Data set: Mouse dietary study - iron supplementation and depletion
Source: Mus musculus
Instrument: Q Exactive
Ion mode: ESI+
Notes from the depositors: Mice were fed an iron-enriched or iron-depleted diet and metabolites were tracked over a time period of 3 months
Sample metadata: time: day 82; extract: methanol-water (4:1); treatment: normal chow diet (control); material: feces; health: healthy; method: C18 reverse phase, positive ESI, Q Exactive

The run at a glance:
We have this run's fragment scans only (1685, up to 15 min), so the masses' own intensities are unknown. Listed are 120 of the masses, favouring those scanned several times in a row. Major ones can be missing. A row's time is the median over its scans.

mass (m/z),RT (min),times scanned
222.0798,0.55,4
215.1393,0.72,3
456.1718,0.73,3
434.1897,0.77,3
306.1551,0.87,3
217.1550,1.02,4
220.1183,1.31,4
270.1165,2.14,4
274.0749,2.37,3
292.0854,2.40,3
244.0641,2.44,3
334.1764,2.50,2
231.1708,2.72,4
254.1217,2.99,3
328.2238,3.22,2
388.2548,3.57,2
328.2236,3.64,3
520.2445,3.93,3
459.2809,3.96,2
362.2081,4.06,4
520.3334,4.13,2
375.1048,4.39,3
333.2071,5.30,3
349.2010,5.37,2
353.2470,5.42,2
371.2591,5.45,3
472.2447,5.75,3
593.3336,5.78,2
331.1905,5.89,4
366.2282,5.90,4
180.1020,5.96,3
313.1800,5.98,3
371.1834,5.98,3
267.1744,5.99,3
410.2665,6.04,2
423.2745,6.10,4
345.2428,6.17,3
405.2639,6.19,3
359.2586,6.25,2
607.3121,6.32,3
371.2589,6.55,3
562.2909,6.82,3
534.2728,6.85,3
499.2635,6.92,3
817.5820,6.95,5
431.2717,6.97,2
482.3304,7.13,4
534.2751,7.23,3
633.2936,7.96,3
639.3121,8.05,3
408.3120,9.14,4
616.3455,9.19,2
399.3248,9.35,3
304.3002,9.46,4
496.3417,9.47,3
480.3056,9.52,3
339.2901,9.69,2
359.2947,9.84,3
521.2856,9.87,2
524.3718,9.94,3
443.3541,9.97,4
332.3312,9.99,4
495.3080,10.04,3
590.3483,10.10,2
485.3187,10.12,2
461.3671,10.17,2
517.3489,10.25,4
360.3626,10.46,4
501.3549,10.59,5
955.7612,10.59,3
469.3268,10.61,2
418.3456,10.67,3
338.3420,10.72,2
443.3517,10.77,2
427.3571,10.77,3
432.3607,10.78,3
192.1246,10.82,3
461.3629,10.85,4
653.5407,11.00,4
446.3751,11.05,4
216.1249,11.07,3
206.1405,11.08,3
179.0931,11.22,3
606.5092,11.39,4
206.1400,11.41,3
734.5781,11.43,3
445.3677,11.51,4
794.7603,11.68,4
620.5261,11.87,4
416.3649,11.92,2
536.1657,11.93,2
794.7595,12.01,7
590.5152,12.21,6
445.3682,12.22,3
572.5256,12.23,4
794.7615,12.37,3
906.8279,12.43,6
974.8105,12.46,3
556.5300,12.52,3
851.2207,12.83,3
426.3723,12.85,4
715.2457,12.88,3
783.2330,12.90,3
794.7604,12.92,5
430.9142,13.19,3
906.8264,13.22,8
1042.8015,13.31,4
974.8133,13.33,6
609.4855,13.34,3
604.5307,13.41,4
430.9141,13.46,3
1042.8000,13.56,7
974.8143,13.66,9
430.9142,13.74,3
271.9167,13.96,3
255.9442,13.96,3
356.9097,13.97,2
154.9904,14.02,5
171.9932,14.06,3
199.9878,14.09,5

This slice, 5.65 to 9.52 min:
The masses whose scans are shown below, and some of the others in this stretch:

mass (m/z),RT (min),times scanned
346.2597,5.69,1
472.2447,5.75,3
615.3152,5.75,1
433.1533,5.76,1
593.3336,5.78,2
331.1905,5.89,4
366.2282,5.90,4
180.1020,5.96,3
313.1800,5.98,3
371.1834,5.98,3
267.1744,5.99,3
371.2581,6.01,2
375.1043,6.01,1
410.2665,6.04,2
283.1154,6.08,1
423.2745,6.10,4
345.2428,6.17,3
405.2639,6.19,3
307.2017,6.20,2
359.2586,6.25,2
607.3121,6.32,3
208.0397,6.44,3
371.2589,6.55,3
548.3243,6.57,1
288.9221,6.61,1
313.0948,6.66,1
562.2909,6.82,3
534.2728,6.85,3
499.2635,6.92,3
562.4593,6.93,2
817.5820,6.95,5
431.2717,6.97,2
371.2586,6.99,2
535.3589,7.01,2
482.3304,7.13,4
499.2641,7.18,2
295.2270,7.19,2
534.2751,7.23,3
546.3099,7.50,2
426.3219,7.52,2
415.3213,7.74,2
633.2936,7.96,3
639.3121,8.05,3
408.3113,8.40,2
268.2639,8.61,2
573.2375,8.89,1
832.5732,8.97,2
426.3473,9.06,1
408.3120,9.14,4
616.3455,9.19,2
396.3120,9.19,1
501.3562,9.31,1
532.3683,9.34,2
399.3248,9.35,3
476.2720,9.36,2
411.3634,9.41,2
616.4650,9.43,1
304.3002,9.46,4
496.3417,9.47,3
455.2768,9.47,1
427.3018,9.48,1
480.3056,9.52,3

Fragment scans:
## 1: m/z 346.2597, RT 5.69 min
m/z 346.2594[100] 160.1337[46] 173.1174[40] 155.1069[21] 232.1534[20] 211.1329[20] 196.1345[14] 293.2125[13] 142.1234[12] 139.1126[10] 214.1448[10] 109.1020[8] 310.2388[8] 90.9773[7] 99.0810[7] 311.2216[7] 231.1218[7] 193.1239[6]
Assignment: Ion C18H36NO5+, likely [M+H]+ of C18H35NO5; structure open.
Annotated peaks:
  346.2594 C18H36NO5+ precursor
  311.2216 C18H31O4+ (H2O + NH3 lost)
  310.2388 C18H32NO3+ (2 H2O lost)
  293.2125 C18H29O3+ (2 H2O + NH3 lost)
  214.1448 C11H20NO3+ (C7H16O2 lost)
  173.1174 C9H17O3+ (C9H19NO2 lost)
  160.1337 C8H18NO2+ (C10H18O3 lost)
  155.1069 C9H15O2+ (C9H21NO3 lost)
  142.1234 C8H16NO+
  139.1126 C9H15O+
  109.1020 C8H13+
  99.0810 C6H11O+

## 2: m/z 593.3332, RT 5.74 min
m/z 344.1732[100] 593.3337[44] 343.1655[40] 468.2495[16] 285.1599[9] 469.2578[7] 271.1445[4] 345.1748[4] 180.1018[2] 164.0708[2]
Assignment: Ion C33H45N4O6+, likely [M+H]+ of C33H44N4O6; structure open. Likely class: Tetrapyrroles and derivatives.
Annotated peaks:
  593.3337 C33H45N4O6+ precursor
  468.2495 C26H34N3O5+ (C7H11NO lost)
  344.1732 C19H24N2O4+•
  343.1655 C19H23N2O4+
  285.1599 C17H21N2O2+
  271.1445 C16H19N2O2+
Chance of each structure for C33H44N4O6 [M+H]+:
  CCC1=C(C)C(Cc2[nH]c(C=C3N=C(CC4NC(=O)C(C)C4CC)C(C)=C3CCC(=O)O)c(CCC(=O)O)c2C)NC1=O (in silico), p=16%
  something else, p=84%

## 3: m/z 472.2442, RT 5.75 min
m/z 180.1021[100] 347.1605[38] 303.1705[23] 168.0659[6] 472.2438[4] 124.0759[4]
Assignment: Tentative formulas, best first: C25H34N3O6+, score 0.47.

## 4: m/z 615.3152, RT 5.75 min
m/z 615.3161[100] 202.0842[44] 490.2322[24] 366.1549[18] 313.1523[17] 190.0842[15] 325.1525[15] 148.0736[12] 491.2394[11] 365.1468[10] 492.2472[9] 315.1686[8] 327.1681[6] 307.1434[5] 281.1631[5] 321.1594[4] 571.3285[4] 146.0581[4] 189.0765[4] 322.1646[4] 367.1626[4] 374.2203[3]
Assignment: Elutes with scan 2, and the two masses fit one molecule, C33H44N4O6, as [M+H]+ there and [M+Na]+ here. [M+Na]+ of C33H44N4O6; best candidate, uncertain: Urobilinogen, CCC1=C(C)C(Cc2[nH]c(Cc3[nH]c(CC4NC(=O)C(C)=C4CC)c(C)c3CCC(=O)O)c(CCC(=O)O)c2C)NC1=O. Likely class: Tetrapyrroles and derivatives.
Annotated peaks:
  615.3161 C33H44N4NaO6+ precursor
  571.3285 C32H44N4NaO4+ (CO2 lost)
  492.2472 C26H35N3NaO5+ (C7H9NO lost)
  491.2394 C26H34N3NaO5+•
  490.2322 C26H33N3NaO5+ (C7H11NO lost)
  374.2203 C22H29N3NaO+
  307.1434 C17H20N2NaO2+
  281.1631 C16H22N2NaO+
  202.0842 C10H13NNaO2+
  190.0842 C9H13NNaO2+
  189.0765 C8H13O5+
  148.0736 C7H11NNaO+
  146.0581 C7H9NNaO+
Chance of each structure for C33H44N4O6 [M+Na]+:
  Urobilinogen, CCC1=C(C)C(Cc2[nH]c(Cc3[nH]c(CC4NC(=O)C(C)=C4CC)c(C)c3CCC(=O)O)c(CCC(=O)O)c2C)NC1=O, p=63%
  CCC1=C(C)C(Cc2[nH]c(Cc3[nH]c(CC4NC(=O)C(CC)=C4C)c(C)c3CCC(=O)O)c(CCC(=O)O)c2C)NC1=O, p=4%
  something else, p=33%

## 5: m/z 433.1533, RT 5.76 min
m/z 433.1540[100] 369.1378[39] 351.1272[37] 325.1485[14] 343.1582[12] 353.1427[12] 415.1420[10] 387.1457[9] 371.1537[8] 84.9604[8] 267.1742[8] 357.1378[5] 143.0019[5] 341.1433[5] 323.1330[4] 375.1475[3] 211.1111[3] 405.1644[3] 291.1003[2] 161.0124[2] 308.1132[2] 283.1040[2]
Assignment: Mass differences fit CH2O2 + H2O to 369.1378. Tentative formulas, best first: C22H26ClN2O5+, score 0.39.

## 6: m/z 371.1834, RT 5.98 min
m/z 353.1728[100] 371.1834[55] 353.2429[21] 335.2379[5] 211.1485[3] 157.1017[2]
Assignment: Best ion formula, uncertain: C20H28NaO5+.
Annotated peaks:
  371.1834 C20H28NaO5+ precursor
  353.1728 C20H26NaO4+ (H2O lost)

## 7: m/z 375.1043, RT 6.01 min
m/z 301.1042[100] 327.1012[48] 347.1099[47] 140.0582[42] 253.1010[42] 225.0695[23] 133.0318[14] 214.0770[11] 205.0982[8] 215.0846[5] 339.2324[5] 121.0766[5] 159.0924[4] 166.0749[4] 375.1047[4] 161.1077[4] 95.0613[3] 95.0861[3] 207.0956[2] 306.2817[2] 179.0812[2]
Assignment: Ion C15H23N2O5S2+, likely [M+H]+ of C15H22N2O5S2; structure open.
Annotated peaks:
  375.1047 C15H23N2O5S2+ precursor
  347.1099 C14H23N2O4S2+ (CO lost)
  327.1012 C14H19N2O5S+ (CH4S lost)
  301.1042 C13H21N2O2S2+ (C2H2O3 lost)
  253.1010 C12H17N2O2S+ (C3H6O3S lost)
  225.0695 C10H13N2O2S+ (C5H10O3S lost)
  215.0846 C9H15N2O2S+ (C6H8O3S lost)
  214.0770 C9H14N2O2S+•
  205.0982 C11H13N2O2+ (C4H10O3S2 lost)
  159.0924 C10H11N2+
  140.0582 C6H8N2O2+•
  133.0318 C5H9O2S+
  121.0766 C7H9N2+

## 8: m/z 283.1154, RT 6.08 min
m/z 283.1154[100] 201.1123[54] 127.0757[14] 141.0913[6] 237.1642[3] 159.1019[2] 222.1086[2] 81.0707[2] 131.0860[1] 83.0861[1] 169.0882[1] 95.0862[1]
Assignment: Best ion formula, uncertain: C12H20NaO6+.
Annotated peaks:
  283.1154 C12H20NaO6+ precursor
  201.1123 C10H17O4+ (C2H3NaO2 lost)
  141.0913 C8H13O2+ (C4H7NaO4 lost)
  127.0757 C7H11O2+ (C5H9NaO4 lost)
Chance of each structure for C12H20O6 [M+Na]+:
  COC1(C)CC(OC(C)=O)OC(C)C1OC(C)=O, p=10%
  2,2-bis(acetyloxymethyl)butyl acetate, CCC(COC(C)=O)(COC(C)=O)COC(C)=O, p=7%
  something else, p=83%

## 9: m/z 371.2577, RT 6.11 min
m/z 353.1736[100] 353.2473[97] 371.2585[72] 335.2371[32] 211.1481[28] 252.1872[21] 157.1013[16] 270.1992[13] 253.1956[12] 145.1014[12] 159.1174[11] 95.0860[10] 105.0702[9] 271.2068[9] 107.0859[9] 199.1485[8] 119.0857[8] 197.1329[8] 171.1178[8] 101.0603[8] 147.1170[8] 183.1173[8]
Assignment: Ion formula C24H35O3+; adduct and structure open. Likely class: Steroids and steroid derivatives. Possibly formed in the source.
Annotated peaks:
  371.2585 C24H35O3+ precursor
  353.2473 C24H33O2+ (H2O lost)
  335.2371 C24H31O+ (2 H2O lost)
  271.2068 C19H27O+ (C5H8O2 lost)
  270.1992 C19H26O+•
  253.1956 C19H25+ (C5H10O3 lost)
  252.1872 C19H24+•
  211.1481 C16H19+ (C8H16O3 lost)
  199.1485 C15H19+ (C9H16O3 lost)
  197.1329 C15H17+ (C9H18O3 lost)
  183.1173 C14H15+ (C10H20O3 lost)
  171.1178 C13H15+
  159.1174 C12H15+
  157.1013 C12H13+
  147.1170 C11H15+
  145.1014 C11H13+
  119.0857 C9H11+
  107.0859 C8H11+
  105.0702 C8H9+
  101.0603 C5H9O2+
  95.0860 C7H11+

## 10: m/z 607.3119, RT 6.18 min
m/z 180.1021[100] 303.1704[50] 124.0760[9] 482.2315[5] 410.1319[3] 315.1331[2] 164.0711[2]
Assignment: Ion C33H43N4O7+, likely [M+H]+ of C33H42N4O7; structure open. Likely class: Tetrapyrroles and derivatives.
Annotated peaks:
  303.1704 C17H23N2O3+
  180.1021 C10H14NO2+
  124.0760 C7H10NO+

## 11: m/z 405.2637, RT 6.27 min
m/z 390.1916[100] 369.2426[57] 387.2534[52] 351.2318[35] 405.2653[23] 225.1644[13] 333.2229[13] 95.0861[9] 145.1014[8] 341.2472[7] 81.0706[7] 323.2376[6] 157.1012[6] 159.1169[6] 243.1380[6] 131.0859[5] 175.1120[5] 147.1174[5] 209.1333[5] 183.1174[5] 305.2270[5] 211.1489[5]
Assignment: Ion formula C24H37O5+; adduct and structure open. Likely class: Steroids and steroid derivatives.
Annotated peaks:
  405.2653 C24H37O5+ precursor
  387.2534 C24H35O4+ (H2O lost)
  369.2426 C24H33O3+ (2 H2O lost)
  351.2318 C24H31O2+ (3 H2O lost)
  341.2472 C23H33O2+ (CH2O2 + H2O lost)
  333.2229 C24H29O+
  323.2376 C23H31O+
  305.2270 C23H29+
  243.1380 C16H19O2+ (C8H18O3 lost)
  225.1644 C17H21+ (C7H16O5 lost)
  211.1489 C16H19+ (C8H18O5 lost)
  209.1333 C16H17+
  183.1174 C14H15+
  175.1120 C12H15O+
  159.1169 C12H15+
  157.1012 C12H13+
  147.1174 C11H15+
  145.1014 C11H13+
  131.0859 C10H11+
  95.0861 C7H11+
  81.0706 C6H9+

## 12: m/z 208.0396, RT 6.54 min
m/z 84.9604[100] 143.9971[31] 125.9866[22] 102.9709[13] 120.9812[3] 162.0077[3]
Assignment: Reads as calcium adduct ion (CaC7H10N3O2+).

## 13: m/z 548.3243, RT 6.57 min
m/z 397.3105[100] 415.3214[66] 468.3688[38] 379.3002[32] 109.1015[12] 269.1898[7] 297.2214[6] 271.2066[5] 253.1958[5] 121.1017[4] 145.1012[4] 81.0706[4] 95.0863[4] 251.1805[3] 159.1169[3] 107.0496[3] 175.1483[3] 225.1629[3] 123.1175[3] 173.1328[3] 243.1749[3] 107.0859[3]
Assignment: Ion formula C27H50NO8S+; adduct and structure open.

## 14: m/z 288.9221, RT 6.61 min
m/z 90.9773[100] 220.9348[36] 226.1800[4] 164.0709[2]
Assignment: Likely inorganic or metal-containing ion.

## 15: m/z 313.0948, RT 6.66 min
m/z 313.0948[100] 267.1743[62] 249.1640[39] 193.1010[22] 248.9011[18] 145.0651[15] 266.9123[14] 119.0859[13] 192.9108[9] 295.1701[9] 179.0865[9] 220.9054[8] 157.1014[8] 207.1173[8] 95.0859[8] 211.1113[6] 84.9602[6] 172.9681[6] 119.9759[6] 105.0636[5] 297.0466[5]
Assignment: Fragments with one fitting formula: 157.1014 C12H13+, 119.0859 C9H11+, 95.0859 C7H11+.

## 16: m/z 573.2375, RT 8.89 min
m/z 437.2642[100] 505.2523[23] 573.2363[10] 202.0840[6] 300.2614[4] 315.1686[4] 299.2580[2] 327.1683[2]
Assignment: Tentative formulas, best first: C22H38N4NaO12+, score 0.10.

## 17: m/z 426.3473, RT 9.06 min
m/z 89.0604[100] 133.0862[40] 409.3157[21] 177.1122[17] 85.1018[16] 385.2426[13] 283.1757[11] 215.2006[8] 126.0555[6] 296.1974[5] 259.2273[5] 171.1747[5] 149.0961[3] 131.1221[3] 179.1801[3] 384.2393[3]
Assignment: Fragments with one fitting formula: 133.0862 C6H13O3+, 126.0555 C6H8NO2+, 89.0604 C4H9O2+, 85.1018 C6H13+. Commonly read as 133.0862 (polyethylene glycol unit), 89.0604 (polyethylene glycol unit), though other structures fit.

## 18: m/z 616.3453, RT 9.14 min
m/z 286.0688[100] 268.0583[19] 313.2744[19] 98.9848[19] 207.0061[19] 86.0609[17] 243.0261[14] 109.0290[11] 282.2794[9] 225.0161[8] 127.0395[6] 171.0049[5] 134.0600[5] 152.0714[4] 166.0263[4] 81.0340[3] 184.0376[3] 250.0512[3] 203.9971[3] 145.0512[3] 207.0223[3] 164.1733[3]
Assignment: Best ion formula, uncertain: C27H55NO12P+.
Annotated peaks:
  313.2744 C19H37O3+
  286.0688 C8H17NO8P+
  282.2794 C18H36NO+
  268.0583 C8H15NO7P+
  225.0161 C6H10O7P+
  207.0061 C6H8O6P+
  171.0049 C3H8O6P+
  152.0714 C8H10NO2+
  134.0600 C8H8NO+
  127.0395 C6H7O3+
  109.0290 C6H5O2+
  98.9848 H4O4P+
  86.0609 C4H8NO+

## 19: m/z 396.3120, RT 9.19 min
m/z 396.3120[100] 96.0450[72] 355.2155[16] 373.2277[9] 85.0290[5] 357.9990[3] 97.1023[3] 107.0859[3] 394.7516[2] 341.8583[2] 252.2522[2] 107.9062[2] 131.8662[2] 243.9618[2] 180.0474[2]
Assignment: Best ion formula, uncertain: C23H42NO4+. A better scan would help confirm this.
Annotated peaks:
  396.3120 C23H42NO4+ precursor
  96.0450 C5H6NO+
  85.0290 C4H5O2+

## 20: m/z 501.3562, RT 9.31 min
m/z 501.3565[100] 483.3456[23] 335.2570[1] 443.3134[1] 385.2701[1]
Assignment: Best ion formula, uncertain: C29H50NaO5+.
Annotated peaks:
  501.3565 C29H50NaO5+ precursor
  483.3456 C29H48NaO4+ (H2O lost)

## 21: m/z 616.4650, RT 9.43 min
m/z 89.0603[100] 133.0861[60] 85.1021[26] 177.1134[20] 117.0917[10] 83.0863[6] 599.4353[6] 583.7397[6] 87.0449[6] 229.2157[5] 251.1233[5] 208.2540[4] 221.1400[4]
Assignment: [M+NH4]+ of C30H62O11; a weak lead is CCCCCCCCCCOCCOCCOCCOCCOCCOCCOCCOCCOCCOCCO or something close to it. Likely class: Organooxygen compounds.
Annotated peaks:
  221.1400 C10H21O5+
  177.1134 C8H17O4+
  133.0861 C6H13O3+
  117.0917 C6H13O2+
  89.0603 C4H9O2+
  87.0449 C4H7O2+
  85.1021 C6H13+
  83.0863 C6H11+

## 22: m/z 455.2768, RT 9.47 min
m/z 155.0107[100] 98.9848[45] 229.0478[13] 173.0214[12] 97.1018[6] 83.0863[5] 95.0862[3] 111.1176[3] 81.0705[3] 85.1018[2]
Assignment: Tentatively the lipid LPG O-15:1 (C21H43O8P, [M+H]+).
Annotated peaks:
  229.0478 C6H14O7P+
  173.0214 C3H10O6P+
  155.0107 C3H8O5P+
  98.9848 H4O4P+
  97.1018 C7H13+
  83.0863 C6H11+

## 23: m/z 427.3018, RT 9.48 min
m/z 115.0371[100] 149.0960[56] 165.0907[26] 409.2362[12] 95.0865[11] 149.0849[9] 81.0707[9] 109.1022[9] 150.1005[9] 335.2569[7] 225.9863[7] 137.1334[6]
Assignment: Fragments with one fitting formula: 137.1334 C10H17+, 109.1022 C8H13+, 95.0865 C7H11+, 81.0707 C6H9+.

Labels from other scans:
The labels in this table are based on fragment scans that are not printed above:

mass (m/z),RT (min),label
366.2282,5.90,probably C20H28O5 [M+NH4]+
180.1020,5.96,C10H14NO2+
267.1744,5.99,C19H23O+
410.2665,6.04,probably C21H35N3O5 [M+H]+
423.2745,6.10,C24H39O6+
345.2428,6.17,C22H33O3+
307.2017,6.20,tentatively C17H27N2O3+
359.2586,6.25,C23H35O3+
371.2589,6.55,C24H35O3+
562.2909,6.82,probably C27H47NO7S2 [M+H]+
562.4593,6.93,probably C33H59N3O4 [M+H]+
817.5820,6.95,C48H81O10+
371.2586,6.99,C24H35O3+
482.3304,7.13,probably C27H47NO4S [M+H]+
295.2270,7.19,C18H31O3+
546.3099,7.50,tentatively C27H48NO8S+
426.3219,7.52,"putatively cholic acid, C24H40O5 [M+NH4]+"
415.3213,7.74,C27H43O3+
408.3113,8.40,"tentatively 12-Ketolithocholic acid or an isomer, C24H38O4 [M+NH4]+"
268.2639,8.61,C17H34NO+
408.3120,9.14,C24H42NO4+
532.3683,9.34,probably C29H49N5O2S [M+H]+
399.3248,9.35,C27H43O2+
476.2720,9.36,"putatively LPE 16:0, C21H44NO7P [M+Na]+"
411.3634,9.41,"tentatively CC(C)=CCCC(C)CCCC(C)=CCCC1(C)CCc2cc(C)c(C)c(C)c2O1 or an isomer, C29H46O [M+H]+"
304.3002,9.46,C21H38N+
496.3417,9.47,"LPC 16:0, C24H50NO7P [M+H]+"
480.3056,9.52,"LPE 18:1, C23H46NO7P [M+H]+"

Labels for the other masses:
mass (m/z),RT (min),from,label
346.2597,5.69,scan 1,probably C18H35NO5 [M+H]+
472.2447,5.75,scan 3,unknown
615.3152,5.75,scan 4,"tentatively Urobilinogen, C33H44N4O6 [M+Na]+"
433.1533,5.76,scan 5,unknown
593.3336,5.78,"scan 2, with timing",probably [M+H]+ of the molecule that gives 615.3152 (tentatively Urobilinogen)
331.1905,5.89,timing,probably [M+H-H2O]+ of the molecule that gives 366.2282 (C20H28O5)
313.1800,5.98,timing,probably [M+H-2H2O]+ of the molecule that gives 366.2282 (C20H28O5)
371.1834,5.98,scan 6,tentatively C20H28NaO5+
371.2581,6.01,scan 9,C24H35O3+
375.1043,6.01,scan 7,probably C15H22N2O5S2 [M+H]+
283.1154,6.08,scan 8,tentatively C12H20NaO6+
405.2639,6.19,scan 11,C24H37O5+
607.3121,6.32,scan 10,probably C33H42N4O7 [M+H]+
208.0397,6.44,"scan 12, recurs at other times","probably a calcium adduct ion (perhaps background, or a peak's tail)"
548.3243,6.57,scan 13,probably C27H50NO8S+
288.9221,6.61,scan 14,probably an inorganic or metal-containing ion
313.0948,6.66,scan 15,unknown
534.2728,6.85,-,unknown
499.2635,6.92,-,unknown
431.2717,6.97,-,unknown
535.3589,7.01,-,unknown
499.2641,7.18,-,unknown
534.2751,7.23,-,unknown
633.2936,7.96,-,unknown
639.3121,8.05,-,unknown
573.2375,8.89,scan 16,unknown
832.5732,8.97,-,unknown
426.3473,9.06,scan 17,unknown
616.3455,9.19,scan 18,tentatively C27H55NO12P+
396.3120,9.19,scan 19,tentatively C23H42NO4+
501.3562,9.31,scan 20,tentatively C29H50NaO5+
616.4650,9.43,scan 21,"tentatively CCCCCCCCCCOCCOCCOCCOCCOCCOCCOCCOCCOCCOCCO or an isomer, C30H62O11 [M+NH4]+, usually a lab contaminant"
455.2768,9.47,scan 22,"tentatively LPG O-15:1, C21H43O8P [M+H]+"
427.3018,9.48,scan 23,unknown

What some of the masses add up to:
- At 5.75 min, 2 masses probably come from one molecule, tentatively Urobilinogen (C33H44N4O6): 615.3152 [M+Na]+ and 593.3336 [M+H]+.
- At 5.90 min, 3 masses probably come from one molecule, C20H28O5: 366.2282 [M+NH4]+, 331.1905 [M+H-H2O]+ and 313.1800 [M+H-2H2O]+.